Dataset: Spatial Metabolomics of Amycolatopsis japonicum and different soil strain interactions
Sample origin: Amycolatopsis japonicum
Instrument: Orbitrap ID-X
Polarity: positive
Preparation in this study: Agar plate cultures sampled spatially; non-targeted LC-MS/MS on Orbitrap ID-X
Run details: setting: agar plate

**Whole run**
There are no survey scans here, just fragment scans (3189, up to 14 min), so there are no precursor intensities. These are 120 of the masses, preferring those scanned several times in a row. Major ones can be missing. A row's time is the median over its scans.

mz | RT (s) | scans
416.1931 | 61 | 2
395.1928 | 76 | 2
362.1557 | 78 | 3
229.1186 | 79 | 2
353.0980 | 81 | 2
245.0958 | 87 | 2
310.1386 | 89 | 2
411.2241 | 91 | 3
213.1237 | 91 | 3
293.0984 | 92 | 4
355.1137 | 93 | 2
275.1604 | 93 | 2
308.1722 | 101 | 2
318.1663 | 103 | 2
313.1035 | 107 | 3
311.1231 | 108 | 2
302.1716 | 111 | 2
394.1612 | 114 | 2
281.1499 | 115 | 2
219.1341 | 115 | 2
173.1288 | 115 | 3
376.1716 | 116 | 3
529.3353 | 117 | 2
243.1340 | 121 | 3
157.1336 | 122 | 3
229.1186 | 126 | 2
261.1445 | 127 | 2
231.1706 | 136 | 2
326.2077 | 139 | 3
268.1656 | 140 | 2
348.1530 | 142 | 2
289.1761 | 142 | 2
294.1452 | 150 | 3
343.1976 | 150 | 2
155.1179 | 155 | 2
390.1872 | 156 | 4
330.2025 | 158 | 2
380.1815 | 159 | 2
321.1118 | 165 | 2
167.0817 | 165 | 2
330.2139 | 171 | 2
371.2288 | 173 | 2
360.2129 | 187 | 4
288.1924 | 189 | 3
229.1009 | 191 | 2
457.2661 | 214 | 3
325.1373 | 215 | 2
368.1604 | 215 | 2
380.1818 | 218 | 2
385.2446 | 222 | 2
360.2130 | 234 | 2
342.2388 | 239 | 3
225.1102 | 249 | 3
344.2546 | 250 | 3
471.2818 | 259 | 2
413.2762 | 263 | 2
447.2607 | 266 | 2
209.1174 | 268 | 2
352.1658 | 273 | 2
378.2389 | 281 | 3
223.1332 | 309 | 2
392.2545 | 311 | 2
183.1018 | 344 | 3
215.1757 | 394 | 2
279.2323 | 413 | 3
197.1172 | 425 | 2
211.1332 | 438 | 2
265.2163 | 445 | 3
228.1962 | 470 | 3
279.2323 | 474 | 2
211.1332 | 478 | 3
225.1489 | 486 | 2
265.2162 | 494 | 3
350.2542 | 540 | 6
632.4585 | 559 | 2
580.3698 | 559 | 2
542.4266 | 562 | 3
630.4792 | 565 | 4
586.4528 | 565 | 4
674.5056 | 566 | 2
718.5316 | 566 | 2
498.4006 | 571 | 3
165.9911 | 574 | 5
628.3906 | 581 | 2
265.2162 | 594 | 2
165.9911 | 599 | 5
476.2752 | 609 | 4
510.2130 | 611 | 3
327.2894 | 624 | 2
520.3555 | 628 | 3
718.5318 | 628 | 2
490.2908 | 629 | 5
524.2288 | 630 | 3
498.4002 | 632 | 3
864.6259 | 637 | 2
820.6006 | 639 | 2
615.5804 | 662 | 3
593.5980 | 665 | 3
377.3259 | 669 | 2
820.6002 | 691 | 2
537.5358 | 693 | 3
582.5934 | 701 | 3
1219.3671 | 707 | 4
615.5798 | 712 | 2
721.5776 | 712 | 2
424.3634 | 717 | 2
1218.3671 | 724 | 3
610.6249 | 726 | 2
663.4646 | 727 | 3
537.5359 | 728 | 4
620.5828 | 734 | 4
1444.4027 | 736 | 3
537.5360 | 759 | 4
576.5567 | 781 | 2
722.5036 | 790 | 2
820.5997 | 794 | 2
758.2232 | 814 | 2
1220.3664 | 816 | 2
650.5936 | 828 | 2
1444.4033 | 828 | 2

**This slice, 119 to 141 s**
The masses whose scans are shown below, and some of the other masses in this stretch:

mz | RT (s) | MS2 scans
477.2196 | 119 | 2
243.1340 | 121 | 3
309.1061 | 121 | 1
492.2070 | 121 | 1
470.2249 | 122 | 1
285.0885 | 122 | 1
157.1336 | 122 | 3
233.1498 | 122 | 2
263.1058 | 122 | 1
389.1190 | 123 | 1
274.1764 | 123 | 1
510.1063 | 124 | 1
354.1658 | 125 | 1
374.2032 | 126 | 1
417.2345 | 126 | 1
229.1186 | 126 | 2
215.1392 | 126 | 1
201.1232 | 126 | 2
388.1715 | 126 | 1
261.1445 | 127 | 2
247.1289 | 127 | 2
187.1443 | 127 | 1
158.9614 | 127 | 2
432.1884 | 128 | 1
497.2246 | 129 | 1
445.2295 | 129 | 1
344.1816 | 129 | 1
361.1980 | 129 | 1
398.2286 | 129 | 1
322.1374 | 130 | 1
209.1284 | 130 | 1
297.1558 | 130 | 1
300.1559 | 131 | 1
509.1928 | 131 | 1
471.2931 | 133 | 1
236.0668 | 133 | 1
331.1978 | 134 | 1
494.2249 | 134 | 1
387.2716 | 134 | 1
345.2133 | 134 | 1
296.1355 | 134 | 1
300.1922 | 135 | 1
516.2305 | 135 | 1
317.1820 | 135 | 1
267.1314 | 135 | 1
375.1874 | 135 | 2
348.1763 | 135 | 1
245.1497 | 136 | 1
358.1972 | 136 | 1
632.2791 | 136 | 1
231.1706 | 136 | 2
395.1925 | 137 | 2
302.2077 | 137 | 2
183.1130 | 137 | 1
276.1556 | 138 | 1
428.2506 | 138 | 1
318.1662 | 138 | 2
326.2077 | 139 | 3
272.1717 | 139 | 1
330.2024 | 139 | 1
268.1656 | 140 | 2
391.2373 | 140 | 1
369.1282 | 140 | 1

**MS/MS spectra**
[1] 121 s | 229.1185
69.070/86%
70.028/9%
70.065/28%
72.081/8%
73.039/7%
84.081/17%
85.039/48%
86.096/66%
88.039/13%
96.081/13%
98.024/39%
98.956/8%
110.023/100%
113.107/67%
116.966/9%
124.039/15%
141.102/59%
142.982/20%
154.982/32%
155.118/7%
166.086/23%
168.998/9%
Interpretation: Likely formula C10H16N2O4 ([M+H]+, ion C10H17N2O4+). (p = 0.85).
Peak formulas, by exact mass:
- 166.086 C9H12NO2+ (loss of CH5NO2)
- 155.118 C8H15N2O+ (loss of C2H2O3)
- 141.102 C7H13N2O+ (loss of C3H4O3)
- 124.039 C6H6NO2+ (loss of C4H11NO2)
- 113.107 C6H13N2+ (loss of C4H4O4)
- 110.023 C5H4NO2+ (loss of C5H13NO2)
- 98.024 C4H4NO2+ (loss of C6H13NO2)
- 96.081 C6H10N+ (loss of C4H7NO4)
- 88.039 C3H6NO2+ (loss of C7H11NO2)
- 86.096 C5H12N+ (loss of C5H5NO4)
- 85.039 C3H5N2O+ (loss of C7H12O3)
- 84.081 C5H10N+ (loss of C5H7NO4)
- 73.039 C2H5N2O+ (loss of C8H12O3)
- 72.081 C4H10N+ (loss of C6H7NO4)
- 70.065 C4H8N+ (loss of C6H9NO4)
- 70.028 C3H4NO+ (loss of C7H13NO3)
- 69.070 C5H9+ (loss of C5H8N2O4)

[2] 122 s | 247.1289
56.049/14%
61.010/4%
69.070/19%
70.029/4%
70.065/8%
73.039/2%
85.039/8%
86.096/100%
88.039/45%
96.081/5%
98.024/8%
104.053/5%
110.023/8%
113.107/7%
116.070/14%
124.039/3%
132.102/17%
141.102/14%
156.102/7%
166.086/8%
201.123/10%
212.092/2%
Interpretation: Tentative: aspartylleucine (C10H18N2O5, [M+H]+), CC(C)CC(NC(=O)C(N)CC(=O)O)C(=O)O, or a close isomer. Belongs to Organic acids and derivatives / Carboxylic acids and derivatives.
Peak formulas, by exact mass:
- 212.092 C10H14NO4+ (loss of H2O + NH3)
- 201.123 C9H17N2O3+ (loss of CH2O2)
- 166.086 C9H12NO2+
- 156.102 C8H14NO2+ (loss of C2H5NO3)
- 141.102 C7H13N2O+ (loss of C3H6O4)
- 132.102 C6H14NO2+ (loss of C4H5NO3)
- 124.039 C6H6NO2+
- 116.070 C5H10NO2+ (loss of C5H9NO3)
- 113.107 C6H13N2+ (loss of C4H6O5)
- 110.023 C5H4NO2+
- 98.024 C4H4NO2+ (loss of C6H15NO3)
- 88.039 C3H6NO2+ (loss of C7H13NO3)
- 86.096 C5H12N+ (loss of C5H7NO5)
- 85.039 C3H5N2O+ (loss of C7H14O4)
- 70.065 C4H8N+ (loss of C6H11NO5)
- 70.029 C3H4NO+ (loss of C7H15NO4)
- 69.070 C5H9+ (loss of C5H10N2O5)
- 56.049 C3H6N+ (loss of C7H13NO5)

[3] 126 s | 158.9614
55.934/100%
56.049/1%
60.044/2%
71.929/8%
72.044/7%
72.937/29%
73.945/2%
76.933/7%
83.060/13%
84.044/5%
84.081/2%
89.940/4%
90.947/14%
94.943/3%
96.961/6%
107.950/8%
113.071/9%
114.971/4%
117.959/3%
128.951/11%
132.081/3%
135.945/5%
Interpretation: Reads as salt cluster ion. (p = 0.80)

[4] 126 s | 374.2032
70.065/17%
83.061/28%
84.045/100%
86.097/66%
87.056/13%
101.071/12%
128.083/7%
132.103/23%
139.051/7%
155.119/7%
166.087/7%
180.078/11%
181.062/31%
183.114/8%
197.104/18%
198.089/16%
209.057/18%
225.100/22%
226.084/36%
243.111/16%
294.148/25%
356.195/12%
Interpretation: Likely formula C15H27N5O6 ([M+H]+, ion C15H28N5O6+). (p = 0.98). Class: Polypeptides.
Peak formulas, by exact mass:
- 243.111 C12H13N5O+•
- 198.089 C10H14O4+•
- 197.104 C10H15NO3+•
- 180.078 C10H12O3+•
- 139.051 C6H7N2O2+
- 132.103 C6H14NO2+
- 101.071 C4H9N2O+
- 87.056 C3H7N2O+
- 86.097 C5H12N+
- 84.045 C4H6NO+
- 83.061 C4H7N2+
- 70.065 C4H8N+

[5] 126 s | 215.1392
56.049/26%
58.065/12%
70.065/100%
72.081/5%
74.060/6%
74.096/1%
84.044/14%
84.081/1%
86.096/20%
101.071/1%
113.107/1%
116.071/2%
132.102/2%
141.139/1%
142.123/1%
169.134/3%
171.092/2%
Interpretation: Tentative: H-Pro-Val-OH (C10H18N2O3, [M+H]+), N(C(=O)C1CCCN1)C(C(=O)O)C(C)C, or a close isomer. (Carboxylic acids and derivatives).
Peak formulas, by exact mass:
- 169.134 C9H17N2O+ (loss of CH2O2)
- 116.071 C5H10NO2+ (loss of C5H9NO)
- 86.096 C5H12N+ (loss of C5H7NO3)
- 84.081 C5H10N+ (loss of C5H9NO3)
- 84.044 C4H6NO+ (loss of C6H13NO2)
- 74.096 C4H12N+ (loss of C6H7NO3)
- 74.060 C3H8NO+ (loss of C7H11NO2)
- 72.081 C4H10N+ (loss of C6H9NO3)
- 70.065 C4H8N+ (loss of C6H11NO3)

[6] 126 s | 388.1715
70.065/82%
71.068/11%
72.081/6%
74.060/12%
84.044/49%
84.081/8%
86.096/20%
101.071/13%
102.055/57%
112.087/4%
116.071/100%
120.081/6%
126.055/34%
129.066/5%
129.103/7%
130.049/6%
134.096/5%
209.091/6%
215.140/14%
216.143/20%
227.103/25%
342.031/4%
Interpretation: Likely formula C16H25N3O8 ([M+H]+, ion C16H26N3O8+). (p = 0.98).
Peak formulas, by exact mass:
- 227.103 C10H15N2O4+ (loss of C6H11NO4)
- 209.091 C10H13N2O3+ (loss of C6H13NO5)
- 134.096 C9H12N+
- 130.049 C5H8NO3+
- 129.103 C6H13N2O+
- 129.066 C5H9N2O2+
- 126.055 C6H8NO2+
- 120.081 C8H10N+
- 116.071 C5H10NO2+
- 102.055 C4H8NO2+
- 101.071 C4H9N2O+
- 86.096 C5H12N+
- 84.081 C5H10N+
- 84.044 C4H6NO+
- 74.060 C3H8NO+
- 72.081 C4H10N+
- 70.065 C4H8N+

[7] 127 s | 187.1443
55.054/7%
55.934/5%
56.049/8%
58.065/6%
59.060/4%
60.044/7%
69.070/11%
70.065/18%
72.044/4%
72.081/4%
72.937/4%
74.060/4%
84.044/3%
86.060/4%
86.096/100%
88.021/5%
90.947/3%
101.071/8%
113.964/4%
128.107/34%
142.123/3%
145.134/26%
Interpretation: The ion is C9H19N2O2+. (p = 1.00). Class: Carboxylic acids and derivatives. Possibly formed in the source.
Peak formulas, by exact mass:
- 145.134 C7H17N2O+ (loss of C2H2O)
- 128.107 C7H14NO+ (loss of C2H5NO)
- 101.071 C4H9N2O+ (loss of C5H10O)
- 86.096 C5H12N+ (loss of C4H7NO2)
- 72.081 C4H10N+ (loss of C5H9NO2)
- 70.065 C4H8N+ (loss of C5H11NO2)
- 69.070 C5H9+ (loss of C4H10N2O2)
- 60.044 C2H6NO+ (loss of C7H13NO)
- 58.065 C3H8N+ (loss of C6H11NO2)
- 56.049 C3H6N+ (loss of C6H13NO2)
- 55.054 C4H7+ (loss of C5H12N2O2)

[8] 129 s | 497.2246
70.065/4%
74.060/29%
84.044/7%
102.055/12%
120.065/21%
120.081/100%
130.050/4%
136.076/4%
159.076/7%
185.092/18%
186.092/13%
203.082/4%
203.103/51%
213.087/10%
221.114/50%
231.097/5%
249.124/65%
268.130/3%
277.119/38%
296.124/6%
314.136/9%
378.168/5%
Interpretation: Likely formula C22H32N4O9 ([M+H]+, ion C22H33N4O9+). (p = 0.76).
Peak formulas, by exact mass:
- 296.124 C13H18N3O5+
- 277.119 C14H17N2O4+
- 249.124 C13H17N2O3+
- 231.097 C9H15N2O5+
- 221.114 C8H17N2O5+
- 213.087 C9H13N2O4+
- 203.103 C8H15N2O4+
- 186.092 C12H12NO+
- 185.092 C8H13N2O3+
- 159.076 C6H11N2O3+
- 136.076 C8H10NO+
- 120.081 C8H10N+
- 120.065 C4H10NO3+
- 102.055 C4H8NO2+
- 84.044 C4H6NO+
- 74.060 C3H8NO+
- 70.065 C4H8N+

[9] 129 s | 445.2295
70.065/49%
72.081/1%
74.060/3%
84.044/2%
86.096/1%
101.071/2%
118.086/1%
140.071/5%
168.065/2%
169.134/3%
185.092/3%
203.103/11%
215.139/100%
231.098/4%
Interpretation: Likely formula C19H32N4O8 ([M+H]+, ion C19H33N4O8+). (p = 1.00). Class: Polypeptides.
Chance of each structure for C19H32N4O8 [M+H]+:
- 0.16 CC(C)C(NC(=O)C1CCCN1C(=O)C(CCC(=O)O)NC(=O)C(N)C(C)O)C(=O)O (in silico)
- 0.84 none of these
Peak formulas, by exact mass:
- 231.098 C9H15N2O5+
- 215.139 C10H19N2O3+
- 203.103 C8H15N2O4+
- 140.071 C7H10NO2+
- 70.065 C4H8N+

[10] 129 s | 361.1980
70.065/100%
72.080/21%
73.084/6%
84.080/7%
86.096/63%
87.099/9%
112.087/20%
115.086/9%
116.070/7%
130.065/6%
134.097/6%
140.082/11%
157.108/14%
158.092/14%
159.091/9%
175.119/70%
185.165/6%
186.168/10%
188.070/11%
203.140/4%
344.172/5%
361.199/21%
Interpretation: Likely formula C17H24N6O3 ([M+H]+, ion C17H25N6O3+). (p = 0.94). Class: Carboxylic acids and derivatives.
Chance of each structure for C17H24N6O3 [M+H]+:
- 0.19 N=C(N)NCCCC(N)C(=O)NC(Cc1c[nH]c2ccccc12)C(=O)O
- 0.81 none of these
Peak formulas, by exact mass:
- 361.199 precursor
- 344.172 C17H22N5O3+ (loss of NH3)
- 203.140 C9H19N2O3+ (loss of C8H6N4)
- 188.070 C11H10NO2+ (loss of C6H15N5O)
- 185.165 C10H21N2O+ (loss of C7H4N4O2)
- 175.119 C6H15N4O2+ (loss of C11H10N2O)
- 159.091 C10H11N2+
- 158.092 C6H12N3O2+
- 157.108 C6H13N4O+
- 140.082 C6H10N3O+
- 134.097 C9H12N+
- 130.065 C9H8N+
- 116.070 C5H10NO2+
- 115.086 C5H11N2O+
- 112.087 C5H10N3+
- 86.096 C5H12N+
- 84.080 C5H10N+
- 72.080 C4H10N+
- 70.065 C4H8N+

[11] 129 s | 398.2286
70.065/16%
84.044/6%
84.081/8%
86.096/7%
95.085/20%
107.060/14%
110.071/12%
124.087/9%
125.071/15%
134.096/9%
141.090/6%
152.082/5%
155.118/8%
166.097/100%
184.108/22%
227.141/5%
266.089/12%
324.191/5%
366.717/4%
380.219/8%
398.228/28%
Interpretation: Likely formula C19H31N3O6 ([M+H]+, ion C19H32N3O6+). (p = 0.96).
Peak formulas, by exact mass:
- 398.228 precursor
- 380.219 C19H30N3O5+ (loss of H2O)
- 324.191 C16H26N3O4+ (loss of C3H6O2)
- 266.089 C12H14N2O5+•
- 184.108 C8H14N3O2+
- 166.097 C8H12N3O+
- 155.118 C8H15N2O+
- 152.082 C7H10N3O+
- 141.090 C8H13O2+
- 134.096 C9H12N+
- 125.071 C6H9N2O+
- 124.087 C6H10N3+
- 110.071 C5H8N3+
- 107.060 C6H7N2+
- 95.085 C7H11+
- 86.096 C5H12N+
- 84.081 C5H10N+
- 84.044 C4H6NO+
- 70.065 C4H8N+

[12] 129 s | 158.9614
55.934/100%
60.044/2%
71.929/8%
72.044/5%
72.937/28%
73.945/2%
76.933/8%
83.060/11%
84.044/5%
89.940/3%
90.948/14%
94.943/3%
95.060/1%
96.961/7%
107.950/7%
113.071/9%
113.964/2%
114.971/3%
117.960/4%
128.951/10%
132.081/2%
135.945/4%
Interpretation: Reads as salt cluster ion. (p = 0.80)

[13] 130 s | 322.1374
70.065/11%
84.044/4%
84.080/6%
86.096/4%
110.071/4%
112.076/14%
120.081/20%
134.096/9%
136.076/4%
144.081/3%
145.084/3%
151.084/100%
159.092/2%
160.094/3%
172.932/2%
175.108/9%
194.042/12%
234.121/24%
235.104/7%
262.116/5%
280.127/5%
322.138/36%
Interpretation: Likely formula C13H21N3O5 ([M+Na]+, ion C13H21N3NaO5+). (p = 0.95). Class: Carboxylic acids and derivatives.
Peak formulas, by exact mass:
- 322.138 precursor
- 280.127 C11H19N3NaO4+ (loss of C2H2O)
- 262.116 C11H17N3NaO3+ (loss of C2H4O2)
- 235.104 C10H16N2NaO3+ (loss of C3H5NO2)
- 234.121 C10H17N3NaO2+ (loss of C3H4O3)
- 194.042 C7H9NNaO4+ (loss of C6H12N2O)
- 175.108 C7H15N2O3+ (loss of C6H6NNaO2)
- 151.084 C6H12N2NaO+ (loss of C7H9NO4)
- 134.096 C9H12N+ (loss of C4H9N2NaO5)
- 120.081 C8H10N+
- 112.076 C6H10NO+
- 110.071 C5H8N3+
- 84.080 C5H10N+
- 70.065 C4H8N+

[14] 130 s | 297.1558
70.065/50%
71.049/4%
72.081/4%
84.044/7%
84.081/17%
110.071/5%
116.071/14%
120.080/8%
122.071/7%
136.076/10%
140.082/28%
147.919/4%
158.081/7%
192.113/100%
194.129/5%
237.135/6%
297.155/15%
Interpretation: Likely formula C13H20N4O4 ([M+H]+, ion C13H21N4O4+). (p = 0.94). Class: Carboxylic acids and derivatives.
Chance of each structure for C13H20N4O4 [M+H]+:
- 0.12 CC(=O)NC(CCCNc1nc(C)c(O)c(C)n1)C(=O)O (in silico)
- 0.08 CC(=O)NC(CCCNc1nc(C)cc(CO)n1)C(=O)O (in silico)
- 0.80 none of these
Peak formulas, by exact mass:
- 297.155 precursor
- 194.129 C10H16N3O+ (loss of C3H5NO3)
- 192.113 C10H14N3O+ (loss of C3H7NO3)
- 158.081 C7H12NO3+ (loss of C6H9N3O)
- 140.082 C6H10N3O+ (loss of C7H11NO3)
- 136.076 C8H10NO+ (loss of C5H11N3O3)
- 122.071 C6H8N3+ (loss of C7H13NO4)
- 120.080 C8H10N+ (loss of C5H11N3O4)
- 116.071 C5H10NO2+ (loss of C8H11N3O2)
- 110.071 C5H8N3+ (loss of C8H13NO4)
- 84.081 C5H10N+
- 84.044 C4H6NO+
- 72.081 C4H10N+
- 70.065 C4H8N+

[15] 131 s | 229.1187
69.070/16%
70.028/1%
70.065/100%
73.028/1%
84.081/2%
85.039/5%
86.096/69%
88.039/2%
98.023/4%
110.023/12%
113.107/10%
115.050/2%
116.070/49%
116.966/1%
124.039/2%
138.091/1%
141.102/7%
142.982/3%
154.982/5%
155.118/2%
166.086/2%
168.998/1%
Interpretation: Comes out with scan 2, and together they fit one molecule, C10H18N2O5, as [M+H]+ there and [M+H-H2O]+ here. That would make the ion C10H17N2O4+.
Peak formulas, by exact mass:
- 141.102 C7H13N2O+ (loss of C3H4O3)
- 116.070 C5H10NO2+ (loss of C5H7NO2)
- 113.107 C6H13N2+ (loss of C4H4O4)
- 110.023 C5H4NO2+ (loss of C5H13NO2)
- 86.096 C5H12N+ (loss of C5H5NO4)
- 85.039 C3H5N2O+ (loss of C7H12O3)
- 70.065 C4H8N+ (loss of C6H9NO4)
- 69.070 C5H9+ (loss of C5H8N2O4)

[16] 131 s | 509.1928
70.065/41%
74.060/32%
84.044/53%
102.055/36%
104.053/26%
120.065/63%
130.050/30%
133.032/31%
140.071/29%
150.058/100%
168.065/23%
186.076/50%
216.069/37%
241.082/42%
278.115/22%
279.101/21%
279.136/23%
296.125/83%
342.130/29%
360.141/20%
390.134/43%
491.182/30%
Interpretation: Likely formula C19H32N4O10S ([M+H]+, ion C19H33N4O10S+). (p = 0.93).
Peak formulas, by exact mass:
- 491.182 C19H31N4O9S+ (loss of H2O)
- 360.141 C16H24O9+•
- 296.125 C15H20O6+•
- 279.136 C17H17N3O+•
- 241.082 C10H13N2O5+
- 216.069 C9H14NO3S+
- 186.076 C8H12NO4+
- 168.065 C8H10NO3+
- 150.058 C5H12NO2S+
- 140.071 C7H10NO2+
- 133.032 C5H9O2S+
- 130.050 C5H8NO3+
- 120.065 C4H10NO3+
- 104.053 C4H10NS+
- 102.055 C4H8NO2+
- 84.044 C4H6NO+
- 74.060 C3H8NO+
- 70.065 C4H8N+

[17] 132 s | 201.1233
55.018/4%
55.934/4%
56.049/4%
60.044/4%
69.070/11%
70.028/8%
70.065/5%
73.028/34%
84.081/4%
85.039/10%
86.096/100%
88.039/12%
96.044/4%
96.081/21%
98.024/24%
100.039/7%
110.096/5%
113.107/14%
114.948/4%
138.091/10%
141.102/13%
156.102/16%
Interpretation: The ion is C9H17N2O3+. Possibly formed in the source. (p = 0.98).
Peak formulas, by exact mass:
- 156.102 C8H14NO2+ (loss of CH3NO)
- 141.102 C7H13N2O+ (loss of C2H4O2)
- 138.091 C8H12NO+ (loss of CH5NO2)
- 113.107 C6H13N2+ (loss of C3H4O3)
- 110.096 C7H12N+ (loss of C2H5NO3)
- 100.039 C4H6NO2+ (loss of C5H11NO)
- 98.024 C4H4NO2+ (loss of C5H13NO)
- 96.081 C6H10N+ (loss of C3H7NO3)
- 88.039 C3H6NO2+ (loss of C6H11NO)
- 86.096 C5H12N+ (loss of C4H5NO3)
- 85.039 C3H5N2O+ (loss of C6H12O2)
- 84.081 C5H10N+ (loss of C4H7NO3)
- 73.028 C3H5O2+ (loss of C6H12N2O)
- 70.065 C4H8N+ (loss of C5H9NO3)
- 70.028 C3H4NO+ (loss of C6H13NO2)
- 69.070 C5H9+ (loss of C4H8N2O3)
- 56.049 C3H6N+ (loss of C6H11NO3)

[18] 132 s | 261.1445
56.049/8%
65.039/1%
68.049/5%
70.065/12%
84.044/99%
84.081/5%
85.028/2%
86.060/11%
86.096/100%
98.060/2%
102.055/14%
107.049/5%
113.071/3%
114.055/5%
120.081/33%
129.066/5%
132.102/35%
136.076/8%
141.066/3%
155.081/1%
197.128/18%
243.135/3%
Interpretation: Likely formula C11H20N2O5 ([M+H]+, ion C11H21N2O5+). (p = 0.99). Class: Carboxylic acids and derivatives.
Chance of each structure for C11H20N2O5 [M+H]+:
- 0.28 Glu-Leu, CC(C)CC(NC(=O)C(N)CCC(=O)O)C(=O)O
- 0.06 glutamylisoleucine, CCC(C)C(NC(=O)C(N)CCC(=O)O)C(=O)O
- 0.66 none of these
Peak formulas, by exact mass:
- 197.128 C10H17N2O2+ (loss of CH2O2 + H2O)
- 136.076 C8H10NO+
- 132.102 C6H14NO2+ (loss of C5H7NO3)
- 129.066 C5H9N2O2+ (loss of C6H12O3)
- 120.081 C8H10N+
- 114.055 C5H8NO2+ (loss of C6H13NO3)
- 107.049 C7H7O+
- 102.055 C4H8NO2+ (loss of C7H13NO3)
- 86.096 C5H12N+ (loss of C6H9NO5)
- 86.060 C4H8NO+ (loss of C7H13NO4)
- 84.081 C5H10N+ (loss of C6H11NO5)
- 84.044 C4H6NO+ (loss of C7H15NO4)
- 70.065 C4H8N+ (loss of C7H13NO5)
- 68.049 C4H6N+ (loss of C7H15NO5)
- 56.049 C3H6N+

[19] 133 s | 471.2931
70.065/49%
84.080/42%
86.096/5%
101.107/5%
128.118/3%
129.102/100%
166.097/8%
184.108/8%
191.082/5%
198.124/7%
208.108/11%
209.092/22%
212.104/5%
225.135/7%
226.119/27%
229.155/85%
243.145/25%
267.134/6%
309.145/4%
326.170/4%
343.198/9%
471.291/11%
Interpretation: Likely formula C21H38N6O6 ([M+H]+, ion C21H39N6O6+). (p = 1.00).
Peak formulas, by exact mass:
- 471.291 precursor
- 343.198 C15H27N4O5+ (loss of C6H12N2O)
- 309.145 C15H21N2O5+ (loss of C6H18N4O)
- 267.134 C13H19N2O4+
- 243.145 C10H19N4O3+
- 229.155 C11H21N2O3+
- 226.119 C10H16N3O3+
- 209.092 C10H13N2O3+
- 208.108 C10H14N3O2+
- 198.124 C9H16N3O2+
- 191.082 C10H11N2O2+
- 184.108 C8H14N3O2+
- 166.097 C8H12N3O+
- 129.102 C6H13N2O+
- 101.107 C5H13N2+
- 86.096 C5H12N+
- 84.080 C5H10N+
- 70.065 C4H8N+

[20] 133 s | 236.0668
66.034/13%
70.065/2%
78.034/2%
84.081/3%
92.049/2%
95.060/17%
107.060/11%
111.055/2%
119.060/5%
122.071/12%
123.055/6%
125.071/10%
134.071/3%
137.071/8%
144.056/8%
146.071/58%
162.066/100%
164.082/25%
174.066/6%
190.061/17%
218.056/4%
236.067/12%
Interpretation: Likely formula C10H9N3O4 ([M+H]+, ion C10H10N3O4+). (p = 0.98).
Peak formulas, by exact mass:
- 236.067 precursor
- 190.061 C9H8N3O2+ (loss of CH2O2)
- 174.066 C9H8N3O+ (loss of CH2O3)
- 164.082 C8H10N3O+ (loss of C2O3)
- 162.066 C8H8N3O+ (loss of C2H2O3)
- 146.071 C8H8N3+ (loss of C2H2O4)
- 144.056 C8H6N3+ (loss of C2H4O4)
- 137.071 C7H9N2O+ (loss of C3HNO3)
- 123.055 C6H7N2O+ (loss of C4H3NO3)
- 122.071 C6H8N3+ (loss of C4H2O4)
- 119.060 C7H7N2+ (loss of C3H3NO4)
- 107.060 C6H7N2+ (loss of C4H3NO4)
- 95.060 C5H7N2+ (loss of C5H3NO4)
- 66.034 C4H4N+ (loss of C6H6N2O4)

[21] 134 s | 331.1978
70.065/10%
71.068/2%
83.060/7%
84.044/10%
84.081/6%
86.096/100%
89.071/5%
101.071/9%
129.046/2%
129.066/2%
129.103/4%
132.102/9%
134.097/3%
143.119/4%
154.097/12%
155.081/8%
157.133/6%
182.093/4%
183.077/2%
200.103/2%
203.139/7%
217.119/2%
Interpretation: Likely formula C14H26N4O5 ([M+H]+, ion C14H27N4O5+). (p = 1.00).
Chance of each structure for C14H26N4O5 [M+H]+:
- 0.08 Gln-Ala-Leu, CC(C)CC(NC(=O)C(C)NC(=O)C(N)CCC(N)=O)C(=O)O
- 0.07 Gln-Ala-Ile, CCC(C)C(NC(=O)C(C)NC(=O)C(N)CCC(N)=O)C(=O)O
- 0.85 none of these
Peak formulas, by exact mass:
- 203.139 C9H19N2O3+ (loss of C5H8N2O2)
- 182.093 C8H12N3O2+ (loss of C6H15NO3)
- 157.133 C8H17N2O+ (loss of C6H10N2O4)
- 155.081 C7H11N2O2+ (loss of C7H16N2O3)
- 154.097 C7H12N3O+ (loss of C7H15NO4)
- 132.102 C6H14NO2+ (loss of C8H13N3O3)
- 129.103 C6H13N2O+
- 101.071 C4H9N2O+
- 89.071 C3H9N2O+
- 86.096 C5H12N+
- 84.081 C5H10N+
- 84.044 C4H6NO+
- 83.060 C4H7N2+
- 70.065 C4H8N+

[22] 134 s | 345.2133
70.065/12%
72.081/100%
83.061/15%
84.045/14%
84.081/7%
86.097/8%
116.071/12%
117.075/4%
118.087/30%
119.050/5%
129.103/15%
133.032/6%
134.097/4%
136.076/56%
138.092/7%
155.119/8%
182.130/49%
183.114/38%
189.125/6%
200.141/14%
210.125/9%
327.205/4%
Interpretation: [M+H]+ of C15H28N4O5; a weak lead is Gln-Val-Val, CC(C)C(NC(=O)C(NC(=O)C(N)CCC(N)=O)C(C)C)C(=O)O or something close to it. (p = 0.51).
Chance of each structure for C15H28N4O5 [M+H]+:
- 0.39 Gln-Val-Val, CC(C)C(NC(=O)C(NC(=O)C(N)CCC(N)=O)C(C)C)C(=O)O
- 0.61 none of these
Peak formulas, by exact mass:
- 138.092 C8H12NO+
- 136.076 C8H10NO+
- 129.103 C6H13N2O+
- 119.050 C8H7O+
- 118.087 C5H12NO2+
- 116.071 C5H10NO2+
- 86.097 C5H12N+
- 84.081 C5H10N+
- 84.045 C4H6NO+
- 83.061 C4H7N2+
- 72.081 C4H10N+
- 70.065 C4H8N+

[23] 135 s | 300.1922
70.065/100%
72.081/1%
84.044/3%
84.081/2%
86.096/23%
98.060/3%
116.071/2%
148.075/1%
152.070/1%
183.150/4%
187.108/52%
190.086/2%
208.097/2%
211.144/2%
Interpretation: Likely formula C14H25N3O4 ([M+H]+, ion C14H26N3O4+). (p = 1.00). Class: Carboxylic acids and derivatives.
Chance of each structure for C14H25N3O4 [M+H]+:
- 0.16 Ile-Pro-Ala, CCC(C)C(N)C(=O)N1CCCC1C(=O)NC(C)C(=O)O
- 0.11 Leu-Pro-Ala, CC(C)CC(N)C(=O)N1CCCC1C(=O)NC(C)C(=O)O
- 0.73 none of these
Peak formulas, by exact mass:
- 187.108 C8H15N2O3+ (loss of C6H11NO)
- 183.150 C10H19N2O+ (loss of C4H7NO3)
- 86.096 C5H12N+
- 70.065 C4H8N+

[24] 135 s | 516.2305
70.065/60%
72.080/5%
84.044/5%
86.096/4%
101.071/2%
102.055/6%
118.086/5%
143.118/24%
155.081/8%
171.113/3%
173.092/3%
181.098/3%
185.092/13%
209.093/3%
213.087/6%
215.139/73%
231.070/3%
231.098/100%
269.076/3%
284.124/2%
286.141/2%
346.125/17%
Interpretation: Likely formula C21H33N5O10 ([M+H]+, ion C21H34N5O10+). (p = 1.00).
Peak formulas, by exact mass:
- 346.125 C13H20N3O8+ (loss of C8H14N2O2)
- 231.098 C9H15N2O5+
- 215.139 C10H19N2O3+
- 213.087 C9H13N2O4+
- 185.092 C8H13N2O3+
- 155.081 C7H11N2O2+
- 143.118 C7H15N2O+
- 118.086 C5H12NO2+
- 102.055 C4H8NO2+
- 84.044 C4H6NO+
- 72.080 C4H10N+
- 70.065 C4H8N+

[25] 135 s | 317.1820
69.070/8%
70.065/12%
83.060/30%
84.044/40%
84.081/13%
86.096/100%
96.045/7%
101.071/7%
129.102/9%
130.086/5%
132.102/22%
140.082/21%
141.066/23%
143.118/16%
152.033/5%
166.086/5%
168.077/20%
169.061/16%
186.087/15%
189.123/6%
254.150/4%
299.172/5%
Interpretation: Likely formula C13H24N4O5 ([M+H]+, ion C13H25N4O5+). (p = 0.96).
Peak formulas, by exact mass:
- 254.150 C12H20N3O3+ (loss of CH5NO2)
- 189.123 C8H17N2O3+ (loss of C5H8N2O2)
- 186.087 C7H12N3O3+ (loss of C6H13NO2)
- 169.061 C7H9N2O3+ (loss of C6H16N2O2)
- 168.077 C7H10N3O2+ (loss of C6H15NO3)
- 166.086 C9H12NO2+ (loss of C4H13N3O3)
- 143.118 C7H15N2O+ (loss of C6H10N2O4)
- 141.066 C6H9N2O2+ (loss of C7H16N2O3)
- 140.082 C6H10N3O+ (loss of C7H15NO4)
- 132.102 C6H14NO2+ (loss of C7H11N3O3)
- 130.086 C6H12NO2+ (loss of C7H13N3O3)
- 129.102 C6H13N2O+ (loss of C7H12N2O4)
- 101.071 C4H9N2O+
- 96.045 C5H6NO+
- 86.096 C5H12N+
- 84.081 C5H10N+
- 84.044 C4H6NO+
- 83.060 C4H7N2+
- 70.065 C4H8N+
- 69.070 C5H9+

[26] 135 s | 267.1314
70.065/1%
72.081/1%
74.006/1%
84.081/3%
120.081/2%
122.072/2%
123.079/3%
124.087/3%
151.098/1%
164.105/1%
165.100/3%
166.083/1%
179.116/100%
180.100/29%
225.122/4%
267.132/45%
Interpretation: Likely formula C11H20N2O4 ([M+Na]+, ion C11H20N2NaO4+). (p = 0.99).
Chance of each structure for C11H20N2O4 [M+Na]+:
- 0.08 CC(=O)NCCCCCC(NC(C)=O)C(=O)O (in silico)
- 0.07 CC(=O)NC(CCCCN(C)C(C)=O)C(=O)O (in silico)
- 0.85 none of these
Peak formulas, by exact mass:
- 267.132 precursor
- 225.122 C9H18N2NaO3+ (loss of C2H2O)
- 180.100 C8H15NNaO2+ (loss of C3H5NO2)
- 179.116 C8H16N2NaO+ (loss of C3H4O3)

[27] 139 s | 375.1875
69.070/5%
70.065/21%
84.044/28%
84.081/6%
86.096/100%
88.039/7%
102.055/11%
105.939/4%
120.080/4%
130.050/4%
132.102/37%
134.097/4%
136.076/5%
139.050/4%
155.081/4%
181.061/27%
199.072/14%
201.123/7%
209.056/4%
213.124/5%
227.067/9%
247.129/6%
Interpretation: [M+H]+ of C15H26N4O7; a weak lead is Gln-Asp-Ile, CCC(C)C(NC(=O)C(CC(=O)O)NC(=O)C(N)CCC(N)=O)C(=O)O or something close to it. (p = 0.50).
Peak formulas, by exact mass:
- 247.129 C10H19N2O5+ (loss of C5H8N2O2)
- 201.123 C9H17N2O3+ (loss of C6H10N2O4)
- 199.072 C8H11N2O4+ (loss of C7H16N2O3)
- 181.061 C8H9N2O3+ (loss of C7H18N2O4)
- 136.076 C8H10NO+
- 132.102 C6H14NO2+
- 120.080 C8H10N+
- 102.055 C4H8NO2+
- 88.039 C3H6NO2+
- 86.096 C5H12N+
- 84.081 C5H10N+
- 84.044 C4H6NO+
- 70.065 C4H8N+
- 69.070 C5H9+

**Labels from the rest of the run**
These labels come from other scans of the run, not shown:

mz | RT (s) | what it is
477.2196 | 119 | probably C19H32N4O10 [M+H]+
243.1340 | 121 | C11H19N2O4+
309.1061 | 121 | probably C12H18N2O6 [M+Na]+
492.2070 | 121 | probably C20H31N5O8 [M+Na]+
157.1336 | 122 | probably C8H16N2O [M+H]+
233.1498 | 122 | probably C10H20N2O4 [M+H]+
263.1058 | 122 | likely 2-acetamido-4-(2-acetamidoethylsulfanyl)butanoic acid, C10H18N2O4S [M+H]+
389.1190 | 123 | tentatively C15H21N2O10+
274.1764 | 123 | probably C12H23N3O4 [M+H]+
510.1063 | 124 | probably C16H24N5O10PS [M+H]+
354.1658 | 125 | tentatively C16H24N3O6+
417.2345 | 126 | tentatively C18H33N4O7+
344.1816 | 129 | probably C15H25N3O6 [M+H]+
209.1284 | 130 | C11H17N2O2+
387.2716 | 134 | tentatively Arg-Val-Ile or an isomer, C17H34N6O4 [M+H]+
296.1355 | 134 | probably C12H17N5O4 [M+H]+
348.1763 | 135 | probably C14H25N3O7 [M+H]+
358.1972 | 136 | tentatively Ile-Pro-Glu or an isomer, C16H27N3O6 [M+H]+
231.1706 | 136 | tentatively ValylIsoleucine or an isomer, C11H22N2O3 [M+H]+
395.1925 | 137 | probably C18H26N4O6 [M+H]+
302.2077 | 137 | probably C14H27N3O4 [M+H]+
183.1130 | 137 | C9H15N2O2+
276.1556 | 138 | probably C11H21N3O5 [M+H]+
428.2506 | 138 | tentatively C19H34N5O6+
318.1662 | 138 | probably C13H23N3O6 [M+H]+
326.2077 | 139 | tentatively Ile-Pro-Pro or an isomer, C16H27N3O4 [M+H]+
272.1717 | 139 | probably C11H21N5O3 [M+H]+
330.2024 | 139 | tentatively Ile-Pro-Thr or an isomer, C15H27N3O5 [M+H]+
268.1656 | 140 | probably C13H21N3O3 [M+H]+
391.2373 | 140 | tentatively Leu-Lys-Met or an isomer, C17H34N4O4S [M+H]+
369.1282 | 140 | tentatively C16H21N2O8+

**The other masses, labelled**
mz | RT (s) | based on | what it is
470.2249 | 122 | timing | probably [M+H]+ of the molecule that gives 492.2070 (C20H31N5O8)
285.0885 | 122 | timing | probably [M+Na]+ of the molecule that gives 263.1058 (C10H18N2O4S)
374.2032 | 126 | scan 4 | probably C15H27N5O6 [M+H]+
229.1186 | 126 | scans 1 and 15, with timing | probably [M+H-H2O]+ of the molecule that gives 247.1289 (tentatively aspartylleucine or an isomer)
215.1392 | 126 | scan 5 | tentatively H-Pro-Val-OH or an isomer, C10H18N2O3 [M+H]+
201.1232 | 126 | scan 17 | C9H17N2O3+
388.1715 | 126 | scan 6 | probably C16H25N3O8 [M+H]+
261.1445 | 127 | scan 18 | probably C11H20N2O5 [M+H]+
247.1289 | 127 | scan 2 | tentatively aspartylleucine or an isomer, C10H18N2O5 [M+H]+
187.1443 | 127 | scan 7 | C9H19N2O2+
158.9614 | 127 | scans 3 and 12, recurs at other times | probably a salt cluster ion (perhaps background, or a peak's tail)
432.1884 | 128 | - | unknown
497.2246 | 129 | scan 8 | probably C22H32N4O9 [M+H]+
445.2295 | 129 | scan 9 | probably C19H32N4O8 [M+H]+
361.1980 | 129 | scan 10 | probably C17H24N6O3 [M+H]+
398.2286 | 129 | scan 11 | probably C19H31N3O6 [M+H]+
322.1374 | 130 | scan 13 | probably C13H21N3O5 [M+Na]+
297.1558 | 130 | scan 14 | probably C13H20N4O4 [M+H]+
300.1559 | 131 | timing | probably [M+H]+ of the molecule that gives 322.1374 (C13H21N3O5)
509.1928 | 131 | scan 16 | probably C19H32N4O10S [M+H]+
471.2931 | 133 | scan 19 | probably C21H38N6O6 [M+H]+
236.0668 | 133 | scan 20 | probably C10H9N3O4 [M+H]+
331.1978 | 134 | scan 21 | probably C14H26N4O5 [M+H]+
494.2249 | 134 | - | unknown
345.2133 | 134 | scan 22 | tentatively Gln-Val-Val or an isomer, C15H28N4O5 [M+H]+
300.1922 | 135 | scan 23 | probably C14H25N3O4 [M+H]+
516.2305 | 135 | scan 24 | probably C21H33N5O10 [M+H]+
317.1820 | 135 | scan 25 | probably C13H24N4O5 [M+H]+
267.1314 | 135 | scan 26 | probably C11H20N2O4 [M+Na]+
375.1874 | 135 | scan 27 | tentatively Gln-Asp-Ile or an isomer, C15H26N4O7 [M+H]+
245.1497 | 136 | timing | probably [M+H]+ of the molecule that gives 267.1314 (C11H20N2O4)
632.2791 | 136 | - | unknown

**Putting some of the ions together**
- At 121 s, 2 masses probably come from one molecule, C20H31N5O8: 492.2070 [M+Na]+ and 470.2249 [M+H]+.
- At 122 s, 2 masses probably come from one molecule, likely 2-acetamido-4-(2-acetamidoethylsulfanyl)butanoic acid (C10H18N2O4S): 263.1058 [M+H]+ and 285.0885 [M+Na]+.
- At 127 s, 2 masses probably come from one molecule, tentatively aspartylleucine or an isomer (C10H18N2O5): 247.1289 [M+H]+ and 229.1186 [M+H-H2O]+.
- At 130 s, 2 masses probably come from one molecule, C13H21N3O5: 322.1374 [M+Na]+ and 300.1559 [M+H]+.
- At 135 s, 2 masses probably come from one molecule, C11H20N2O4: 267.1314 [M+Na]+ and 245.1497 [M+H]+.